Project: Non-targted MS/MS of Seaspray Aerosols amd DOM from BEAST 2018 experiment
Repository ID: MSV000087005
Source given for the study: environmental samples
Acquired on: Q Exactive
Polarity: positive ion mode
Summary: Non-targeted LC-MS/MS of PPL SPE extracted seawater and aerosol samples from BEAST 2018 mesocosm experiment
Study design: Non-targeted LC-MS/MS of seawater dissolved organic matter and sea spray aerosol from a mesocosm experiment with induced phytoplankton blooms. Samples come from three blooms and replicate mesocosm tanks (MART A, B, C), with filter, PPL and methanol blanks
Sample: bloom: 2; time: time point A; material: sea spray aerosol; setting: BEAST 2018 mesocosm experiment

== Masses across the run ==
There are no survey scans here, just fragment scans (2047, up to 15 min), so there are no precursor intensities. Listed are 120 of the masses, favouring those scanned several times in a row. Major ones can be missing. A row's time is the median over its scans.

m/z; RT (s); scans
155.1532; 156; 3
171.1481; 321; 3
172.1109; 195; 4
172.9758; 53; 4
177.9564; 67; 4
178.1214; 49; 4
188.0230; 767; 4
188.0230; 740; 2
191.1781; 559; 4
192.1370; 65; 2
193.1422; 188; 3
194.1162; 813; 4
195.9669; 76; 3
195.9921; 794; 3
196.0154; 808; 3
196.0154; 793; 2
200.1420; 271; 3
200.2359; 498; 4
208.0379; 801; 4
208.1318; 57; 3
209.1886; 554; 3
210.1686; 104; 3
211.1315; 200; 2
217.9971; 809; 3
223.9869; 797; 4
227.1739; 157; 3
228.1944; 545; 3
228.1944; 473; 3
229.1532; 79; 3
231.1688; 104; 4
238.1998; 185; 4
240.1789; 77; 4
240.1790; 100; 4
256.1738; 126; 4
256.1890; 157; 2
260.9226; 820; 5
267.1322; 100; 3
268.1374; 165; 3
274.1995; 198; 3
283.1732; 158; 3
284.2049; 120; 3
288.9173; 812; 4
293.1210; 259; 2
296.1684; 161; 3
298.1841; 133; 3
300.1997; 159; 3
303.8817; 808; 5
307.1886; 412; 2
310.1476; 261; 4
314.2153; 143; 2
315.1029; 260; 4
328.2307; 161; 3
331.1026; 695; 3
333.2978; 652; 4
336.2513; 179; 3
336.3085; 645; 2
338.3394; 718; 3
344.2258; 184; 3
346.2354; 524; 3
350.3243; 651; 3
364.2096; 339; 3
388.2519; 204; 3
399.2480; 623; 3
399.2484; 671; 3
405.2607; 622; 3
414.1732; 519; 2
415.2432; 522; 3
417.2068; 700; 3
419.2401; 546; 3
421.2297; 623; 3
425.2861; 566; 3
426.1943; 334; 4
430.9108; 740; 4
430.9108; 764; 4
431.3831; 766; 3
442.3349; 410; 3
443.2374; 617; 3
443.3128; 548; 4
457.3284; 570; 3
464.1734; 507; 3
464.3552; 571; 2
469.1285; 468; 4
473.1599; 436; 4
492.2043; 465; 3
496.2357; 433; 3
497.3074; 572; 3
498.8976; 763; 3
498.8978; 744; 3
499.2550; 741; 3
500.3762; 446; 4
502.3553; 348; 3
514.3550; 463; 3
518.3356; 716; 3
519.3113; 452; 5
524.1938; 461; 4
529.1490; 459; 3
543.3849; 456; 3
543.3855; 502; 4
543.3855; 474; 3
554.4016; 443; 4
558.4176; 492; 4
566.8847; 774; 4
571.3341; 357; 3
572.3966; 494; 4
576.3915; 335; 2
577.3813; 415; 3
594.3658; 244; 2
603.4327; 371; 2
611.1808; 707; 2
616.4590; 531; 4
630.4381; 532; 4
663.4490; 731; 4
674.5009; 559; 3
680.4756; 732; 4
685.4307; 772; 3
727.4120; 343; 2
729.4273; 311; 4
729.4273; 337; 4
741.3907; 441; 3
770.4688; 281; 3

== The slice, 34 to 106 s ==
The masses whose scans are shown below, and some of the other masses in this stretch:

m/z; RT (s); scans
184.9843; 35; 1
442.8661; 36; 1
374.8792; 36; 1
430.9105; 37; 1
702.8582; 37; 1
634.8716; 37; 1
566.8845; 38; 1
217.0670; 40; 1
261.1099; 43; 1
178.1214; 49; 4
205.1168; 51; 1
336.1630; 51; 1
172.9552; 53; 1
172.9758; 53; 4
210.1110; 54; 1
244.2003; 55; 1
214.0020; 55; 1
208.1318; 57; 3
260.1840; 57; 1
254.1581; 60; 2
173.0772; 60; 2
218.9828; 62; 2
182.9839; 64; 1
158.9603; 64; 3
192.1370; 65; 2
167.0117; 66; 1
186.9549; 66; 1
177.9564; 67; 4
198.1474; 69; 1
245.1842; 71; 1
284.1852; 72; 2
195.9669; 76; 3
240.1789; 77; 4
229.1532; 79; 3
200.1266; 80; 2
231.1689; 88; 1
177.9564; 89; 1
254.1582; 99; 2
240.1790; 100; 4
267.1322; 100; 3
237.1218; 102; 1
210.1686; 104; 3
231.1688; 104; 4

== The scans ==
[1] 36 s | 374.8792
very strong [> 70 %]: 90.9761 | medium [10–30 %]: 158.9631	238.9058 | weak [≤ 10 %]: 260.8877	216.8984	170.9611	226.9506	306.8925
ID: Likely inorganic or metal-containing ion. Confidence 0.80.

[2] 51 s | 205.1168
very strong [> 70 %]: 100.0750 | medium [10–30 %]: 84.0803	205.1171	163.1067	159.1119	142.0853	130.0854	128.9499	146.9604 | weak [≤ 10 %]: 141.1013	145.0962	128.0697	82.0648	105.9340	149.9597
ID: Ion C8H17N2O4+, likely [M+H]+ of C8H16N2O4; structure open. Confidence 0.99.
Chance of each structure for C8H16N2O4 [M+H]+:
- N(6)-acetyl-N(6)-hydroxy-lysine, CC(=O)N(O)CCCCC(N)C(=O)O: 0.34
- not listed: 0.66
Peak formulas, by exact mass:
- 205.1171 = C8H17N2O4+ (precursor)
- 163.1067 = C6H15N2O3+ (C2H2O lost)
- 159.1119 = C7H15N2O2+ (CH2O2 lost)
- 145.0962 = C6H13N2O2+ (C2H4O2 lost)
- 142.0853 = C7H12NO2+ (CH5NO2 lost)
- 141.1013 = C7H13N2O+ (CH2O2 + H2O lost)
- 130.0854 = C6H12NO2+ (C2H5NO2 lost)
- 128.0697 = C6H10NO2+ (C2H7NO2 lost)
- 100.0750 = C5H10NO+
- 84.0803 = C5H10N+
- 82.0648 = C5H8N+

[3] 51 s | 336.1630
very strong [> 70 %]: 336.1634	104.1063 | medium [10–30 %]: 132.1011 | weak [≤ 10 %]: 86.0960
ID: The ion is best explained as C14H26NO8+.

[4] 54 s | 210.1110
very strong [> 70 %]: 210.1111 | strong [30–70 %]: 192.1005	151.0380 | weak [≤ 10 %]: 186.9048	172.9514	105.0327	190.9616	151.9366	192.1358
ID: The ion is C11H16NO3+. Confidence 1.00.
Peak formulas, by exact mass:
- 210.1111 = C11H16NO3+ (precursor)
- 192.1005 = C11H14NO2+ (H2O lost)
- 151.0380 = C8H7O3+ (C3H9N lost)
- 105.0327 = C7H5O+

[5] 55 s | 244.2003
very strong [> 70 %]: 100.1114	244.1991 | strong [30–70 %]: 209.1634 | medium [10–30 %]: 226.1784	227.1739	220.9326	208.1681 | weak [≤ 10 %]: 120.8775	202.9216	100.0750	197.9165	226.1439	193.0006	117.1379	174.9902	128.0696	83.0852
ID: Ion C12H26N3O2+, likely [M+H]+ of C12H25N3O2; structure open. Confidence 0.95.
Chance of each structure for C12H25N3O2 [M+H]+:
- N'-(6-aminohexyl)hexanediamide, NCCCCCCNC(=O)CCCCC(N)=O: 0.36
- not listed: 0.64
Peak formulas, by exact mass:
- 244.1991 = C12H26N3O2+ (precursor)
- 227.1739 = C12H23N2O2+ (NH3 lost)
- 209.1634 = C12H21N2O+ (H2O + NH3 lost)
- 128.0696 = C6H10NO2+
- 117.1379 = C6H17N2+
- 100.1114 = C6H14N+
- 100.0750 = C5H10NO+

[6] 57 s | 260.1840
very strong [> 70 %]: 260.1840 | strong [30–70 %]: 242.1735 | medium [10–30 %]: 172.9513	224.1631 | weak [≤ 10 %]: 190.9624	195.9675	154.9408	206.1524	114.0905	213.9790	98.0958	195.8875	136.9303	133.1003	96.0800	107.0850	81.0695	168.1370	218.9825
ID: The ion is C13H26NO4+. Confidence 1.00.
Peak formulas, by exact mass:
- 260.1840 = C13H26NO4+ (precursor)
- 242.1735 = C13H24NO3+ (H2O lost)
- 224.1631 = C13H22NO2+ (2 H2O lost)
- 206.1524 = C13H20NO+ (3 H2O lost)
- 133.1003 = C10H13+
- 114.0905 = C6H12NO+
- 98.0958 = C6H12N+

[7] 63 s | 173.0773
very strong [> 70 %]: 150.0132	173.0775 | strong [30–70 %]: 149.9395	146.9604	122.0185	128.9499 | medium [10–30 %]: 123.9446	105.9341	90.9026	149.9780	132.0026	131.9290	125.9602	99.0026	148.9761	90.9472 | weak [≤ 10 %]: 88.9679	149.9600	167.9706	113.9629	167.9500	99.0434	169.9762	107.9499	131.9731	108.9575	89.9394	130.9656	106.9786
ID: Tentative composition C6H14NaO4+. This spectrum alone may not be enough to confirm it. Much of the strong signal is not assigned to this ion.

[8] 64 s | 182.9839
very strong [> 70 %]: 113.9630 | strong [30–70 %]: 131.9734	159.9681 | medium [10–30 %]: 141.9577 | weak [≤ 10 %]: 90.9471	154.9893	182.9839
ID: Likely inorganic or metal-containing ion. Confidence 0.80.

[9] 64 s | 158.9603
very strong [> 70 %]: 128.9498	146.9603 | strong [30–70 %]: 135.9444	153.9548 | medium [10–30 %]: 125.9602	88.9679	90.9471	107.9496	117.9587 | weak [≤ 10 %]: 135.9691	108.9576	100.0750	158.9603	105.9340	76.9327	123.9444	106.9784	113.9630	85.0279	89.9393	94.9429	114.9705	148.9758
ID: Likely inorganic or metal-containing ion. Confidence 0.80.

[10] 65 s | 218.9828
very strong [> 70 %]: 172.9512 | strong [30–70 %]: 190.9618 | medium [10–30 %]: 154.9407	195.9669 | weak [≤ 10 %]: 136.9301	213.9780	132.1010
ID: Likely inorganic or metal-containing ion. Confidence 0.80.

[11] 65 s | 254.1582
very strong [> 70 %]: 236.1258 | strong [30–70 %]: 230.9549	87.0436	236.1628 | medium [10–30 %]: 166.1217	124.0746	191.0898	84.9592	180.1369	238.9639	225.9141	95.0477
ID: The ion is C10H24NO6+. A better scan would help confirm this.

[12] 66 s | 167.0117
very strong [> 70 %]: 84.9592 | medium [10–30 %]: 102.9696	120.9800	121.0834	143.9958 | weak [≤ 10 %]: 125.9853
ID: Likely inorganic or metal-containing ion. Confidence 0.80.

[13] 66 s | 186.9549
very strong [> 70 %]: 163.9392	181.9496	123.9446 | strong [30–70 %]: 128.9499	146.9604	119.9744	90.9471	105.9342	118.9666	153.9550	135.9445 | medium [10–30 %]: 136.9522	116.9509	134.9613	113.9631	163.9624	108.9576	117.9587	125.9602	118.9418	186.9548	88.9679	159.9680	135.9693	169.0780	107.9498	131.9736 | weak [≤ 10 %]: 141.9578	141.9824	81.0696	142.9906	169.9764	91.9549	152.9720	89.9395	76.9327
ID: Likely inorganic or metal-containing ion. Confidence 0.80.

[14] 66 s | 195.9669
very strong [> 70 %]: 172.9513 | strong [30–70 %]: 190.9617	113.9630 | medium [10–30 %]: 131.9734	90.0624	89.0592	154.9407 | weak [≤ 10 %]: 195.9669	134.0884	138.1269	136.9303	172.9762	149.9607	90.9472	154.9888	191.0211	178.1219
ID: Likely inorganic or metal-containing ion. Confidence 0.80.

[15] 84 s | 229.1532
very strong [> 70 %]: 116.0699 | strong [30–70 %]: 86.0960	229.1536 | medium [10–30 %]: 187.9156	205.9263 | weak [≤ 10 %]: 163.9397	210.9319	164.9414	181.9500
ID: Ion C11H21N2O3+, likely [M+H]+ of C11H20N2O3; structure open. Confidence 0.99. Likely class: Carboxylic acids and derivatives.
Chance of each structure for C11H20N2O3 [M+H]+:
- Leucylproline, CC(C)CC(N)C(=O)N1CCCC1C(=O)O: 0.36
- H-Ile-Pro-OH, CCC(C)C(N)C(=O)N1CCCC1C(=O)O: 0.15
- not listed: 0.49
Peak formulas, by exact mass:
- 229.1536 = C11H21N2O3+ (precursor)
- 116.0699 = C5H10NO2+
- 86.0960 = C5H12N+

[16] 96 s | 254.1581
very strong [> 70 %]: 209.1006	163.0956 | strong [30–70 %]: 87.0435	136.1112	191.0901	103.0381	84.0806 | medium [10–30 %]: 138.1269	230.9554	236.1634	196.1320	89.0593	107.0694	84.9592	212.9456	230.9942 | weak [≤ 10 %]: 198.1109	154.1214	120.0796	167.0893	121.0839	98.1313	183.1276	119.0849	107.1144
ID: The ion is C10H24NO6+. Confidence 0.98.
Peak formulas, by exact mass:
- 209.1006 = C8H17O6+ (C2H7N lost)
- 191.0901 = C8H15O5+
- 163.0956 = C7H15O4+ (C3H9NO2 lost)
- 154.1214 = C9H16NO+
- 119.0849 = C9H11+
- 107.0694 = C4H11O3+
- 103.0381 = C4H7O3+
- 89.0593 = C4H9O2+
- 87.0435 = C4H7O2+

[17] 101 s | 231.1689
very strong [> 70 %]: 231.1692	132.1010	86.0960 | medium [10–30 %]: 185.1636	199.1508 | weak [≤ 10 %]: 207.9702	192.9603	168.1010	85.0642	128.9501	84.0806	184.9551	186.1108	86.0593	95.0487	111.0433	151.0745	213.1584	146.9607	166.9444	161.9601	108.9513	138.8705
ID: Ion C11H23N2O3+, likely [M+H]+ of C11H22N2O3; structure open. Confidence 0.96.
Peak formulas, by exact mass:
- 231.1692 = C11H23N2O3+ (precursor)
- 213.1584 = C11H21N2O2+ (H2O lost)
- 186.1108 = C9H16NO3+ (C2H7N lost)
- 185.1636 = C10H21N2O+ (CH2O2 lost)
- 168.1010 = C9H14NO2+
- 132.1010 = C6H14NO2+ (C5H9NO lost)
- 111.0433 = C6H7O2+
- 95.0487 = C6H7O+
- 86.0960 = C5H12N+
- 86.0593 = C4H8NO+
- 85.0642 = C5H9O+
- 84.0806 = C5H10N+

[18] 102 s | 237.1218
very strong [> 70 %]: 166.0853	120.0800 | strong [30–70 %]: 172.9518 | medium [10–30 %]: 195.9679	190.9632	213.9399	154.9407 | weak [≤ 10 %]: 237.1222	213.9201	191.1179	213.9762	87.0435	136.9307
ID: Ion C12H17N2O3+, likely [M+H]+ of C12H16N2O3; structure open. Confidence 0.99.
Chance of each structure for C12H16N2O3 [M+H]+:
- Ala-phe, CC(N)C(=O)NC(Cc1ccccc1)C(=O)O: 0.15
- not listed: 0.85
Peak formulas, by exact mass:
- 237.1222 = C12H17N2O3+ (precursor)
- 166.0853 = C9H12NO2+ (C3H5NO lost)
- 120.0800 = C8H10N+
- 87.0435 = C4H7O2+

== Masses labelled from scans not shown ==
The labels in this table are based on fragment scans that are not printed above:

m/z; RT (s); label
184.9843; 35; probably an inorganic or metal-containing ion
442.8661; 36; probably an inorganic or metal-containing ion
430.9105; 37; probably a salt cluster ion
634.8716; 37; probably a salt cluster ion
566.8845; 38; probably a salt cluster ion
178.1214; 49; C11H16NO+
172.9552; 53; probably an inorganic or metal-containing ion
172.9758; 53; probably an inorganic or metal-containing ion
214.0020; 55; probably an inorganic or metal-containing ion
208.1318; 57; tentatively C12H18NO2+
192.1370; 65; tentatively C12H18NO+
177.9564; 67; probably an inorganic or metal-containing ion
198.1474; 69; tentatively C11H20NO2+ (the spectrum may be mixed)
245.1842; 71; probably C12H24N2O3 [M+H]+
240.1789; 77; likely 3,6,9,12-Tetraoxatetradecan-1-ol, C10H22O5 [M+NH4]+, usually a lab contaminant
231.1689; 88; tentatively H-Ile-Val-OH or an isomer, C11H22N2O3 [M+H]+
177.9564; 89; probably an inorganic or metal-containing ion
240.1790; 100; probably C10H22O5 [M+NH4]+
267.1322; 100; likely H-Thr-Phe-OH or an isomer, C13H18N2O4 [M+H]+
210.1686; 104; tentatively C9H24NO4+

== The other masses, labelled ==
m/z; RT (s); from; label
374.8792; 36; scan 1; probably an inorganic or metal-containing ion
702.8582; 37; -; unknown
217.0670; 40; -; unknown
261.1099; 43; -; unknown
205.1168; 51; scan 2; probably C8H16N2O4 [M+H]+
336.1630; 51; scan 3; C14H26NO8+
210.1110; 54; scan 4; C11H16NO3+
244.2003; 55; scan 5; probably C12H25N3O2 [M+H]+
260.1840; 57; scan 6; C13H26NO4+
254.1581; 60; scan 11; probably C10H24NO6+
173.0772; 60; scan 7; tentatively C6H14NaO4+ (the spectrum may be mixed)
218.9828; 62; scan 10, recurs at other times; probably an inorganic or metal-containing ion (perhaps background, or a peak's tail)
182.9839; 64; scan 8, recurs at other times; probably an inorganic or metal-containing ion (perhaps background, or a peak's tail)
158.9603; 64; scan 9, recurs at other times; probably an inorganic or metal-containing ion (perhaps background, or a peak's tail)
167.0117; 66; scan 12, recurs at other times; probably an inorganic or metal-containing ion (perhaps background, or a peak's tail)
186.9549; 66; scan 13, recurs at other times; probably an inorganic or metal-containing ion (perhaps background, or a peak's tail)
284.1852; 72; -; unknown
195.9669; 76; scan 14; probably an inorganic or metal-containing ion
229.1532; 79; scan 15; probably C11H20N2O3 [M+H]+
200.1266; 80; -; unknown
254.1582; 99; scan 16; C10H24NO6+
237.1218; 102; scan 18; probably C12H16N2O3 [M+H]+
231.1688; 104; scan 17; probably C11H22N2O3 [M+H]+